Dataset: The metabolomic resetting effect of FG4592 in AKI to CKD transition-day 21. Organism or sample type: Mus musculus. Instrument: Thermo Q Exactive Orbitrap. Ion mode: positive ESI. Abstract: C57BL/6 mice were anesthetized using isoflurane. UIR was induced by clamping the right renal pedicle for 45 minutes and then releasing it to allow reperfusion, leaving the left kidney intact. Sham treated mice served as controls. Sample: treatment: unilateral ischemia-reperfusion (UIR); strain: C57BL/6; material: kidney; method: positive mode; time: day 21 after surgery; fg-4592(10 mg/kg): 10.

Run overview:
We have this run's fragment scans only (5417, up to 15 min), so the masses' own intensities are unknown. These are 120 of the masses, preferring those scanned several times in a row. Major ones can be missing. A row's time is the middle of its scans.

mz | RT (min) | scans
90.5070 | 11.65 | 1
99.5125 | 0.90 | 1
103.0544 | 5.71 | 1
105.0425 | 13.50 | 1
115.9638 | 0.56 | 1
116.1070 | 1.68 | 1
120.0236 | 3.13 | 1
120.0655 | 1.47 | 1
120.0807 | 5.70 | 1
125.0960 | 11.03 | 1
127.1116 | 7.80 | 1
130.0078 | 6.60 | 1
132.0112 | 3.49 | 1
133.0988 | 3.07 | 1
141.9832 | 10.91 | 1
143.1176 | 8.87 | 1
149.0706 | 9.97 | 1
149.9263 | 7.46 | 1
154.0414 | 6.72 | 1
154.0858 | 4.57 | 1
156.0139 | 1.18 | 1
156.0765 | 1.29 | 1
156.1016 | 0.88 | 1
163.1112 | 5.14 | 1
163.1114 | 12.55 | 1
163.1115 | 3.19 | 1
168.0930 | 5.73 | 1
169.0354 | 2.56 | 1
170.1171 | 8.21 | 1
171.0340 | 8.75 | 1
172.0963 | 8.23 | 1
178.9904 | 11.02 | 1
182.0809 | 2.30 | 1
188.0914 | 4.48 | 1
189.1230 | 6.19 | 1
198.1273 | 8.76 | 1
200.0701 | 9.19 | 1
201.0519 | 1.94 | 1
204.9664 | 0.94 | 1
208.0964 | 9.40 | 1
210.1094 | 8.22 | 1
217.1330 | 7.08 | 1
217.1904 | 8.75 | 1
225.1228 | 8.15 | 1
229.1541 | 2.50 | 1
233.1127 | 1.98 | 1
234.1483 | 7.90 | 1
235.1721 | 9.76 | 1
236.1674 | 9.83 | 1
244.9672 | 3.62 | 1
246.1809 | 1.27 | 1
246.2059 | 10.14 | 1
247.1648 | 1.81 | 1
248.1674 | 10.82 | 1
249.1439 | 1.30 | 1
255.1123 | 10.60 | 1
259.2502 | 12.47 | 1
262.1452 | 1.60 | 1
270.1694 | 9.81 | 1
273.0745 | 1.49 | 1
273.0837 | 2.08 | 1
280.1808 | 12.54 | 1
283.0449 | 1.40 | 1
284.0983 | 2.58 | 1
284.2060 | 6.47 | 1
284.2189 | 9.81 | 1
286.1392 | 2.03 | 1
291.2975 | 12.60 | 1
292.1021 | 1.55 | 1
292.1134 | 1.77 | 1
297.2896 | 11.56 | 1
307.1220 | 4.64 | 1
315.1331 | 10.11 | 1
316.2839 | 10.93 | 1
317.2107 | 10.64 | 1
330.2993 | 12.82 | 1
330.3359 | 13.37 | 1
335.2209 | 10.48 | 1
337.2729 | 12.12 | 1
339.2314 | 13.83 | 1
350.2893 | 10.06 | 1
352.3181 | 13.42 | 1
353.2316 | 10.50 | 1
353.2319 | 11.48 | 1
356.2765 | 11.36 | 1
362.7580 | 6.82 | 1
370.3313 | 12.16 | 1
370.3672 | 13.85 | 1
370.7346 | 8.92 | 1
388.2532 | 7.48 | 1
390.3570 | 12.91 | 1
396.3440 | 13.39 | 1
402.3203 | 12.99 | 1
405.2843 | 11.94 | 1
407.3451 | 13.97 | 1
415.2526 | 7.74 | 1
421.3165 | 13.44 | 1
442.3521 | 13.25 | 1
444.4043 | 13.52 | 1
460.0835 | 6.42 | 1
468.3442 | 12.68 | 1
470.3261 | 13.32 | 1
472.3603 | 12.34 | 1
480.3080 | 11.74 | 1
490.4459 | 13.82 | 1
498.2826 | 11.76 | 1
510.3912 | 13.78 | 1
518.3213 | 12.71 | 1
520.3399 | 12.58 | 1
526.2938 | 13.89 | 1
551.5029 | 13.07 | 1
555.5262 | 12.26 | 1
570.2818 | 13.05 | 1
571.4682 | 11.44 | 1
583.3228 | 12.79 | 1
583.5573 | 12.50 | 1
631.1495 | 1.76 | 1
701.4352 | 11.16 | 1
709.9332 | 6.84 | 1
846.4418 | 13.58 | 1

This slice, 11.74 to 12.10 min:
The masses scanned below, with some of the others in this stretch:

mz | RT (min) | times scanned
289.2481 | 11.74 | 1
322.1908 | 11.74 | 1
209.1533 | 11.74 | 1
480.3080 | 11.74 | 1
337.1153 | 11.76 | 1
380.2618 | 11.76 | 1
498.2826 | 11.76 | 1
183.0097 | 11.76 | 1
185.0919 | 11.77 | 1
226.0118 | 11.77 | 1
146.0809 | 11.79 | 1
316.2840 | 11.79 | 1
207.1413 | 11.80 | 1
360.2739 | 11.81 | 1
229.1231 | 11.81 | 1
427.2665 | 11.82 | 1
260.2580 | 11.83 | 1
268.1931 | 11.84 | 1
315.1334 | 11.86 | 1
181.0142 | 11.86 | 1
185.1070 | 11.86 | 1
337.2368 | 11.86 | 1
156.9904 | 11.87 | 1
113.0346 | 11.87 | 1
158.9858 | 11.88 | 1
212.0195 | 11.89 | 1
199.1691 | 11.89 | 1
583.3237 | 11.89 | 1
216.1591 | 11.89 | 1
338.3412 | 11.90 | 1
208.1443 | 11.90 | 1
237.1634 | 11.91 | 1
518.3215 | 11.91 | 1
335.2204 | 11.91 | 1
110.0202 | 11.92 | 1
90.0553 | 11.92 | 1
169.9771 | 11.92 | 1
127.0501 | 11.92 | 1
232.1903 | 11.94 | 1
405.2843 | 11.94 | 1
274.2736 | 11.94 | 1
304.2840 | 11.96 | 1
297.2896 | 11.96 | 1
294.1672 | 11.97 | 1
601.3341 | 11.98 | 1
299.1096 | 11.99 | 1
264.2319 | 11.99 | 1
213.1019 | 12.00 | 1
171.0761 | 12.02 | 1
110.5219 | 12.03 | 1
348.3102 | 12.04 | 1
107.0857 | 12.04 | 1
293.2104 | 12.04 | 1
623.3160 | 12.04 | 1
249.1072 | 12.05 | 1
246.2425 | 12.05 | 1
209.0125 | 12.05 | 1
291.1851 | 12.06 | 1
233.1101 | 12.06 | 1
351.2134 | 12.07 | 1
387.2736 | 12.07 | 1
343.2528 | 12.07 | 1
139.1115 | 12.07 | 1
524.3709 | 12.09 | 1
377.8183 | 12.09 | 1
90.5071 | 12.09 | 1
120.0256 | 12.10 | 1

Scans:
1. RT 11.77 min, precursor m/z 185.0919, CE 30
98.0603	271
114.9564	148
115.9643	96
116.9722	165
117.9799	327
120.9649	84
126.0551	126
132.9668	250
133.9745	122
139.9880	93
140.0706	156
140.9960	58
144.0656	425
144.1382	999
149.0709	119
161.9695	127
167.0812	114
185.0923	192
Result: Peaks explained: 144.0656 C6H10NO3+, 140.0706 C7H10NO2+, 126.0551 C6H8NO2+, 98.0603 C5H8NO+. Composition C8H13N2O3+; not identified further. Much of the strong signal is not assigned to this ion. The spectrum may be mixed.

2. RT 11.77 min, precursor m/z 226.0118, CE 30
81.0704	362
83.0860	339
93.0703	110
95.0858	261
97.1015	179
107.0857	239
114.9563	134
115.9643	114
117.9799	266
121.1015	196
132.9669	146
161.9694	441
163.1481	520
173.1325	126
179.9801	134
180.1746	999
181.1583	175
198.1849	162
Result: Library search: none. No formula scored well. The spectrum may be mixed.

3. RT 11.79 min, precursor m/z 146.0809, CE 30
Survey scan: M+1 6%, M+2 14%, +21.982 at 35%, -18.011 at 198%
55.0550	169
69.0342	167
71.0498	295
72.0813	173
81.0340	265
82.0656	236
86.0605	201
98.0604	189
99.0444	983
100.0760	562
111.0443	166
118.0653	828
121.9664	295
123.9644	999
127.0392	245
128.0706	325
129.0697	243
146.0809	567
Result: Fragment formulas: 128.0706 C6H10NO2+, 100.0760 C5H10NO+, 99.0444 C5H7O2+, 82.0656 C5H8N+, 81.0340 C5H5O+, 71.0498 C4H7O+. Composition C6H12NO3+; not identified further.

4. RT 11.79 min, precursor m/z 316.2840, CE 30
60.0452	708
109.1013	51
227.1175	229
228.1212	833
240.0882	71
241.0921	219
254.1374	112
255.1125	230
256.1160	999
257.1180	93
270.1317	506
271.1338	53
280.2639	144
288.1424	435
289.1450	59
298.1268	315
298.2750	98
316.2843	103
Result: Assigned ions: 298.2750 C18H36NO2+, 280.2639 C18H34NO+, 109.1013 C8H13+, 60.0452 C2H6NO+. Ion formula probably C18H38NO3+. Much of the strong signal is not assigned to this ion. The spectrum may be mixed.

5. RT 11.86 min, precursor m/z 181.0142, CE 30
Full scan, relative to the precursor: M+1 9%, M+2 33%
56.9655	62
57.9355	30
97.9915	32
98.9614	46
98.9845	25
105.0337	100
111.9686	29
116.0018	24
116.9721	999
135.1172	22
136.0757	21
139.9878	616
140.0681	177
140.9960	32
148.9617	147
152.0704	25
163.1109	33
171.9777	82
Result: Reads as inorganic or metal-containing ion.

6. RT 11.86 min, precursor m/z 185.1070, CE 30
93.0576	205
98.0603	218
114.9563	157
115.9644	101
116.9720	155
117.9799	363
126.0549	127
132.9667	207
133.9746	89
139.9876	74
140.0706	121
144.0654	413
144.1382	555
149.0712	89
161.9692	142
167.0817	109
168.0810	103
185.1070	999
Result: Ion formula probably C12H13N2+. The call may need more than this one scan. Much of the strong signal is not assigned to this ion. The spectrum may be mixed.

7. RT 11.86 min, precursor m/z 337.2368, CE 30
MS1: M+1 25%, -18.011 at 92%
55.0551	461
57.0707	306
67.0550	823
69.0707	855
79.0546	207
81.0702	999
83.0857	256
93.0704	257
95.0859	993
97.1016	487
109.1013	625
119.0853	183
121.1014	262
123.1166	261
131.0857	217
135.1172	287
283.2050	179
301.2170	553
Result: Likely dinoprost, CCCCCC(O)C=CC1C(O)CC(O)C1CC=CCCCC(=O)O or a close isomer (C20H34O5, [M+H-H2O]+). A better scan would help confirm this.
Possible structures (probability): dinoprost, CCCCCC(O)C=CC1C(O)CC(O)C1CC=CCCCC(=O)O as [M+H-H2O]+ (0.41) | PGB1, CCCCCC(O)C=CC1=C(CCCCCCC(=O)O)C(=O)CC1 as [M+H]+ (0.24) | CCCCCCC=C(O)C1C(O)CC(O)C1CC=CCCCC(=O)O as [M+H-H2O]+ (0.08) | 5-F2c-IsoP, CCCCCC=CCC1C(O)CC(O)C1C=CC(O)CCCC(=O)O as [M+H-H2O]+ (0.04) | CCCCCC(O)C=CC1C(O)CC2OC(CCCC(=O)O)CCC21 as [M+H-H2O]+ (0.04) | none of these (0.19)

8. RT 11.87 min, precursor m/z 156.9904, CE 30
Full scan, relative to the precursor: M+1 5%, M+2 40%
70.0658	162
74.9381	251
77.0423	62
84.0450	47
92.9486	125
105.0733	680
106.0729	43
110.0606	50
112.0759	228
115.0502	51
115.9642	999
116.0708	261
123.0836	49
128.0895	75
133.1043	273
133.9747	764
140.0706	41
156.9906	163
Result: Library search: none. No formula scored well.

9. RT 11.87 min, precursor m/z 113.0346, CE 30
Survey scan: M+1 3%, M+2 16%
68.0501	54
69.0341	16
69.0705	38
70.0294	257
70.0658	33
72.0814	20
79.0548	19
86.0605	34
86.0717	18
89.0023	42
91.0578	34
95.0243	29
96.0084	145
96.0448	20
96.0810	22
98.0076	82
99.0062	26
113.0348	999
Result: Peaks explained: 96.0084 C4H2NO2+, 95.0243 C4H3N2O+, 70.0294 C3H4NO+. [M+H]+ of C4H4N2O2; best candidate, uncertain: Uracil, O=c1cc[nH]c(=O)[nH]1.
Possible structures for C4H4N2O2 [M+H]+ (probability): Uracil, O=c1cc[nH]c(=O)[nH]1 (0.55) | none of these (0.45)

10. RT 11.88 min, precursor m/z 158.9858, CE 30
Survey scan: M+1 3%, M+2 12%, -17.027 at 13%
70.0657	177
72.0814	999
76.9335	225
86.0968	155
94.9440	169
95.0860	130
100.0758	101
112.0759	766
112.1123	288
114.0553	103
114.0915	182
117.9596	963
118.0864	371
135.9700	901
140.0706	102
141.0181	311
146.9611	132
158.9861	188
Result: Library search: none. No formula scored well.

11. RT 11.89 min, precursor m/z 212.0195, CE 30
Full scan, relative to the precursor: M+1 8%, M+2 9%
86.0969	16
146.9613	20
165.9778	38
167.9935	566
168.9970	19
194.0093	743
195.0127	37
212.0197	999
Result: Fragments: 194.0093 C9H8NS2+, 167.9935 C7H6NS2+, 165.9778 C7H4NS2+. Likely 2-(1,3-benzothiazol-2-ylsulfanyl)ethanol, OCCSc1nc2ccccc2s1 (C9H9NOS2, [M+H]+). Likely class: Benzothiazoles.
Possible structures for C9H9NOS2 [M+H]+ (probability): 2-(1,3-benzothiazol-2-ylsulfanyl)ethanol, OCCSc1nc2ccccc2s1 (0.79) | none of these (0.21)

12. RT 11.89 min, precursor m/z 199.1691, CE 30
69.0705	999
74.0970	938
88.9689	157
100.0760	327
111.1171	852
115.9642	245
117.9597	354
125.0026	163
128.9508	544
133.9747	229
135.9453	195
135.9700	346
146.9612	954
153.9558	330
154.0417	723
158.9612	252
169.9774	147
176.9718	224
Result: Assigned product ions: 111.1171 C8H15+, 69.0705 C5H9+. Composition C12H23O2+; not identified further. Much of the strong signal is not assigned to this ion. The spectrum may be mixed.

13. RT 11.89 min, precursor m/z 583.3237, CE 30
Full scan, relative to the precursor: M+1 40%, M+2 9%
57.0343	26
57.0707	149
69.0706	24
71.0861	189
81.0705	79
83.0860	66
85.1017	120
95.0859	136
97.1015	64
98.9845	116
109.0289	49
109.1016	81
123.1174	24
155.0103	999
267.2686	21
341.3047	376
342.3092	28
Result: Peaks explained: 341.3047 C21H41O3+, 155.0103 C3H8O5P+, 71.0861 C5H11+, 57.0707 C4H9+. A weak lead: LPI 18:0, C27H53O12P, [M+H-H2O]+.

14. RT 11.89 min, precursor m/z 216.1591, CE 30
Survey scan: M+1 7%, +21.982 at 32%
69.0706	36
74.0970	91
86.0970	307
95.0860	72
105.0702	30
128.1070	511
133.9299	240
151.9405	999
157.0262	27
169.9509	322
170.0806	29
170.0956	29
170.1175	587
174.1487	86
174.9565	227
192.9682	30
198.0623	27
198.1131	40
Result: Assigned ions: 170.1175 C9H16NO2+, 128.1070 C7H14NO+, 86.0970 C5H12N+, 74.0970 C4H12N+. Composition C11H22NO3+; not identified further. Much of the strong signal is not assigned to this ion.

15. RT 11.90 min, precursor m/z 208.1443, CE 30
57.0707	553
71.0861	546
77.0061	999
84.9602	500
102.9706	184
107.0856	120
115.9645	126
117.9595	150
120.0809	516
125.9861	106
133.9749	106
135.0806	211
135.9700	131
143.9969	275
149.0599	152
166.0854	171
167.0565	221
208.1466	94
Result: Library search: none. No formula scored well. Low-mass fragments fit 135.0806 C9H11O+, 120.0809 C8H10N+, 107.0856 C8H11+, 71.0861 C5H11+. Commonly read as 120.0809 (phenylalanine immonium), though other structures fit. The spectrum may be mixed.

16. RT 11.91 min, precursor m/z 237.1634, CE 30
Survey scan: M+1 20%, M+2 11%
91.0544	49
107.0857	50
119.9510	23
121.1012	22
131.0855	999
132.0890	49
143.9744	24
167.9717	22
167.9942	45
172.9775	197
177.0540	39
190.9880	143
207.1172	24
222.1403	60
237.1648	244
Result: Composition C18H21+; not identified further. A better scan would help confirm this.
Possible structures (probability): 1,1-bis(3,5-dimethylphenyl)ethanol, Cc1cc(C)cc(C(C)(O)c2cc(C)cc(C)c2)c1 as [M+H-H2O]+ (0.07) | 4-[1-(3,4-dimethylphenyl)ethenyl]-1,2-dimethylbenzene, C=C(c1ccc(C)c(C)c1)c1ccc(C)c(C)c1 as [M+H]+ (0.04) | 1-[1-(3,5-dimethylphenyl)ethenyl]-3,5-dimethylbenzene, C=C(c1cc(C)cc(C)c1)c1cc(C)cc(C)c1 as [M+H]+ (0.04) | 1,1-bis(2,5-dimethylphenyl)ethanol, Cc1ccc(C)c(C(C)(O)c2cc(C)ccc2C)c1 as [M+H-H2O]+ (0.03) | none of these (0.82)

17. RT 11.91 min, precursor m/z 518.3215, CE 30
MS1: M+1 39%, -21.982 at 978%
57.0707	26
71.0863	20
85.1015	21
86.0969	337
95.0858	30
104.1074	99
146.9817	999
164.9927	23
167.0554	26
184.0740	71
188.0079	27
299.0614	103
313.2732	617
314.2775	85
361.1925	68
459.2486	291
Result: Fragment formulas: 313.2732 C19H37O3+, 146.9817 C2H5NaO4P+, 86.0969 C5H12N+. Probably LPC 16:0, C24H50NO7P, as [M+Na]+.

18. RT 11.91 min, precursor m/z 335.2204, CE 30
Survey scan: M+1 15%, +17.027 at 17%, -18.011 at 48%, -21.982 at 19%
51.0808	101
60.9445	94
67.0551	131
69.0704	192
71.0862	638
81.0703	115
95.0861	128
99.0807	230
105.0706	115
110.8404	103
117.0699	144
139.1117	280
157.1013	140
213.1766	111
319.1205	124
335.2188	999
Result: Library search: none. Candidate ion formulas, none certain: C20H31O4+ 0.68. Under C20H31O4+: assigned product ions: 139.1117 C9H15O+, 99.0807 C6H11O+, 71.0862 C5H11+.

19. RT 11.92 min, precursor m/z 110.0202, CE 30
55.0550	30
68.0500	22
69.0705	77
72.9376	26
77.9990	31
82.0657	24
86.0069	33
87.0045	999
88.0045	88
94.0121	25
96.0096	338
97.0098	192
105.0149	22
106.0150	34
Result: Reads as inorganic or metal-containing ion. A better scan would help confirm this.

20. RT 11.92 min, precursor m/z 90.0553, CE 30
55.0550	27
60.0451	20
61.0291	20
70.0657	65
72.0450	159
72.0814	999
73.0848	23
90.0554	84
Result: Composition C3H8NO2+; not identified further. Much of the strong signal is not assigned to this ion. The spectrum may be mixed.

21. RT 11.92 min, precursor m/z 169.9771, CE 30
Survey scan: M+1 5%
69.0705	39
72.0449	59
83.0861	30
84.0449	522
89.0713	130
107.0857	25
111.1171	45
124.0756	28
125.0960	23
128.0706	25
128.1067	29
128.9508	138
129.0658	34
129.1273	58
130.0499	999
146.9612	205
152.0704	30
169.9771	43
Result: Probably not a sample metabolite as such: iron adduct ion, FeC4H6N2O2+.

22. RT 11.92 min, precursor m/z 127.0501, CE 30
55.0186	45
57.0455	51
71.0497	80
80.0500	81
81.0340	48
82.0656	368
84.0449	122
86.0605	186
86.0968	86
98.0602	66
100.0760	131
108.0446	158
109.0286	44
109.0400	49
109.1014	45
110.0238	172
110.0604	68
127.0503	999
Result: Likely formula C5H6N2O2 ([M+H]+, ion C5H7N2O2+). The spectrum may be mixed.

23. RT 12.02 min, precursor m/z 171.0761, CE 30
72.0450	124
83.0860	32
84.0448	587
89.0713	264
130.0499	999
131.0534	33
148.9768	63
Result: Assigned ions: 130.0499 C5H8NO3+, 89.0713 C3H9N2O+, 84.0448 C4H6NO+, 72.0450 C3H6NO+. [M+H-H2O]+ of C7H12N2O4; best candidate, uncertain: Aceglutamide, CC(=O)NC(CCC(N)=O)C(=O)O. The spectrum may be mixed.
Possible structures for C7H12N2O4 [M+H-H2O]+ (probability): Aceglutamide, CC(=O)NC(CCC(N)=O)C(=O)O (0.54) | none of these (0.46)

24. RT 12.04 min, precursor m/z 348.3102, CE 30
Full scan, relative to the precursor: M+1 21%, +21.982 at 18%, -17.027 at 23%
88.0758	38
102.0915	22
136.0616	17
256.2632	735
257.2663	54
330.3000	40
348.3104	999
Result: Fragments: 330.3000 C19H40NO3+, 256.2632 C16H34NO+, 88.0758 C4H10NO+. Composition C19H42NO4+; not identified further.
Possible structures for C19H41NO4 [M+H]+ (probability): CCCCCCCCCCCCN(CCO)CCOCC(O)CO (in silico) (0.13) | none of these (0.87)

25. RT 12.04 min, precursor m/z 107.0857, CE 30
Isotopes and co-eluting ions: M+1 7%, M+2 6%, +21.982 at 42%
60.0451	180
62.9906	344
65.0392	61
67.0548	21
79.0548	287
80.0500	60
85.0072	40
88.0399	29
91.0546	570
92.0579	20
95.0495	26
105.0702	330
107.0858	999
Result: Composition C8H11+; not identified further.

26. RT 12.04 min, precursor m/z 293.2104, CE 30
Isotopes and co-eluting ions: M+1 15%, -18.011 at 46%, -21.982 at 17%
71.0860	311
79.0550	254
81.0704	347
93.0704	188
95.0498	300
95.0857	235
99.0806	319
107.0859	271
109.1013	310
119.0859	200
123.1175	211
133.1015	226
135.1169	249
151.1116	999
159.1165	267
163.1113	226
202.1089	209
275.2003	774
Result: Fragment formulas: 275.2003 C18H27O2+, 151.1116 C10H15O+, 109.1013 C8H13+, 99.0806 C6H11O+, 81.0704 C6H9+, 71.0860 C5H11+. Composition C18H29O3+; not identified further.

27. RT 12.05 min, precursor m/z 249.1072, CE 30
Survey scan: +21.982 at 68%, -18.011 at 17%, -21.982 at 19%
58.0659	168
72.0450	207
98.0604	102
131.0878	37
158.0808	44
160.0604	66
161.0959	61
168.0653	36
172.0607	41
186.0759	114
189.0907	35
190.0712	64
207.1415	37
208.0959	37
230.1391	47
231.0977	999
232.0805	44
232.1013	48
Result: Assigned product ions: 231.0977 C9H15N2O5+, 72.0450 C3H6NO+. Likely formula C9H16N2O6 ([M+H]+, ion C9H17N2O6+).

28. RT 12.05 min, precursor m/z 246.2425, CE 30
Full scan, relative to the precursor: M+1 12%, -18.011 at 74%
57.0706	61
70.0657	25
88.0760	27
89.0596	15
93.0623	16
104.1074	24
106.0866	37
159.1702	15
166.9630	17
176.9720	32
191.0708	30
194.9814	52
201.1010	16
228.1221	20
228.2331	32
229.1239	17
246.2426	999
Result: Assigned product ions: 228.2331 C14H30NO+, 57.0706 C4H9+. Composition C14H32NO2+; not identified further. Likely class: Fatty Acyls.

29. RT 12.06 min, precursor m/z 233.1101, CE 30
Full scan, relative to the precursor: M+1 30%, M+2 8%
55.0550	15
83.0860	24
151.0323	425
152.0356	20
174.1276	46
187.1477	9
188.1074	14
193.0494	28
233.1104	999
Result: Fragments: 174.1276 C12H16N+, 151.0323 C7H7N2S+, 83.0860 C6H11+. Likely formula C13H16N2S ([M+H]+, ion C13H17N2S+).
Possible structures for C13H16N2S [M+H]+ (probability): N-Cyclohexyl-1,3-benzothiazol-2-amine, c1ccc2sc(NC3CCCCC3)nc2c1 (0.30) | none of these (0.70)

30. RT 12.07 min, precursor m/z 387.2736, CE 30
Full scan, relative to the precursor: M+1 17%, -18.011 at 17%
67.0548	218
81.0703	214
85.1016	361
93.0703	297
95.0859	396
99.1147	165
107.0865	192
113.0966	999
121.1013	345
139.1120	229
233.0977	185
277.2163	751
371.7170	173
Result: Peaks explained: 277.2163 C18H29O2+, 113.0966 C7H13O+. Likely formula C21H38O6 ([M+H]+, ion C21H39O6+).

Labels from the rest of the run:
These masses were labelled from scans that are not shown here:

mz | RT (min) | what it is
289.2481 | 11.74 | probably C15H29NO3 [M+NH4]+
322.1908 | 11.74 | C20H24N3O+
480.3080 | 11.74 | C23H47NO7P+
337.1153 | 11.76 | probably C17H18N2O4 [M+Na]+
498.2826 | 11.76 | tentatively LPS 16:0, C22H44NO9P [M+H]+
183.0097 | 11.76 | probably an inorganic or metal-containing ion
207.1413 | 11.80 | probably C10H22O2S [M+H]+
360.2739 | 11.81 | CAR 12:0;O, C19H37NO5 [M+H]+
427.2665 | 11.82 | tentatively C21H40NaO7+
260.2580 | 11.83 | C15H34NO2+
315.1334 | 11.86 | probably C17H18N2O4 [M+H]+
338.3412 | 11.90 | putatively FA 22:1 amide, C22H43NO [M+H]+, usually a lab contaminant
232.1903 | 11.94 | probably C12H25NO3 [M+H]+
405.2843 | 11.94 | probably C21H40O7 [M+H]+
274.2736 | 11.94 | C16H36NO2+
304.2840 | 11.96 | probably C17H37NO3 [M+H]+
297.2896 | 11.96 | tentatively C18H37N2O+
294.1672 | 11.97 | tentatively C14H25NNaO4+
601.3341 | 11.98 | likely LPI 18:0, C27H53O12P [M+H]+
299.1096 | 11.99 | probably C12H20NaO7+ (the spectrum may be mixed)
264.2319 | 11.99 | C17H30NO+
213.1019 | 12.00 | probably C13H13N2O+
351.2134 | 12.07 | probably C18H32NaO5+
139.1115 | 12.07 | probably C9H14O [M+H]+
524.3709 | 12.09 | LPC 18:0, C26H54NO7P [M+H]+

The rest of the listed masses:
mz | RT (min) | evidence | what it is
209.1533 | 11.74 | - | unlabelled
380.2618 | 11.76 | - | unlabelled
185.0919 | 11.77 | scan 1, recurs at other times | probably C8H13N2O3+ (the spectrum may be mixed) (perhaps background, or a peak's tail)
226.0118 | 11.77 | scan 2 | unlabelled
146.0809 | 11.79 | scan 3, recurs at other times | C6H12NO3+ (perhaps background, or a peak's tail)
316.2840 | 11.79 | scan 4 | tentatively C18H38NO3+ (the spectrum may be mixed)
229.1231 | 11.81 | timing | probably [M+Na]+ of the molecule that gives 207.1413 (C10H22O2S)
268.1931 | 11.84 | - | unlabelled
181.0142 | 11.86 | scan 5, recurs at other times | probably an inorganic or metal-containing ion (perhaps background, or a peak's tail)
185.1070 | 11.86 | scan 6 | tentatively C12H13N2+ (the spectrum may be mixed)
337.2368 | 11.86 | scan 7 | likely dinoprost or an isomer, C20H34O5 [M+H-H2O]+
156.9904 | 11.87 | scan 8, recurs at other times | unlabelled (perhaps background, or a peak's tail)
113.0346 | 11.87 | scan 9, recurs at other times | tentatively Uracil, C4H4N2O2 [M+H]+ (perhaps background, or a peak's tail)
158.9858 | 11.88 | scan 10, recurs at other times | unlabelled (perhaps background, or a peak's tail)
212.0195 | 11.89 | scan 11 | likely 2-(1,3-benzothiazol-2-ylsulfanyl)ethanol, C9H9NOS2 [M+H]+, usually a lab contaminant
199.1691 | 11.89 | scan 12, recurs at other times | probably C12H23O2+ (the spectrum may be mixed) (perhaps background, or a peak's tail)
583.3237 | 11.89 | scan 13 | tentatively LPI 18:0, C27H53O12P [M+H-H2O]+
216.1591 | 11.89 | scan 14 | probably C11H22NO3+ (the spectrum may be mixed)
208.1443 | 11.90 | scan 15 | unlabelled
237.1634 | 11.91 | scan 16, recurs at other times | probably C18H21+ (perhaps background, or a peak's tail)
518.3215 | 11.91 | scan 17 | likely LPC 16:0, C24H50NO7P [M+Na]+
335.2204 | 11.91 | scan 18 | unlabelled
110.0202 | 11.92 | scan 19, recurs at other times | probably an inorganic or metal-containing ion (perhaps background, or a peak's tail)
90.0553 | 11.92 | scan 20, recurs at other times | probably C3H8NO2+ (the spectrum may be mixed) (perhaps background, or a peak's tail)
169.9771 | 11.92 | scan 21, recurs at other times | probably an iron adduct ion (perhaps background, or a peak's tail)
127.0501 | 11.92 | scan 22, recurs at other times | probably C5H6N2O2 [M+H]+ (the spectrum may be mixed) (perhaps background, or a peak's tail)
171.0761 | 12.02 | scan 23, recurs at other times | tentatively Aceglutamide, C7H12N2O4 [M+H-H2O]+ (the spectrum may be mixed) (perhaps background, or a peak's tail)
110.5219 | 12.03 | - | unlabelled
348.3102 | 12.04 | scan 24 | C19H42NO4+
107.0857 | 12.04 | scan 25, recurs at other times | C8H11+ (perhaps background, or a peak's tail)
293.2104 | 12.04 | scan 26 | C18H29O3+
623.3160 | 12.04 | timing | probably [M+Na]+ of the molecule that gives 601.3341 (likely LPI 18:0)
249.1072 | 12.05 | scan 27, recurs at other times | probably C9H16N2O6 [M+H]+ (perhaps background, or a peak's tail)
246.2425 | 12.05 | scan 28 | C14H32NO2+
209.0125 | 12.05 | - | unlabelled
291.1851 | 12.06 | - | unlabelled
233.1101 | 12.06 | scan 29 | probably C13H16N2S [M+H]+
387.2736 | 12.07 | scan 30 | probably C21H38O6 [M+H]+
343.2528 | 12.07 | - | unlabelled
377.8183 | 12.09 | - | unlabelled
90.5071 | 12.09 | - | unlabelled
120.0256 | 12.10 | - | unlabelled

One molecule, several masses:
- At 11.80 min, 2 masses probably come from one molecule, C10H22O2S: 207.1413 [M+H]+ and 229.1231 [M+Na]+.
- At 11.98 min, 2 masses probably come from one molecule, likely LPI 18:0 (C27H53O12P): 601.3341 [M+H]+ and 623.3160 [M+Na]+.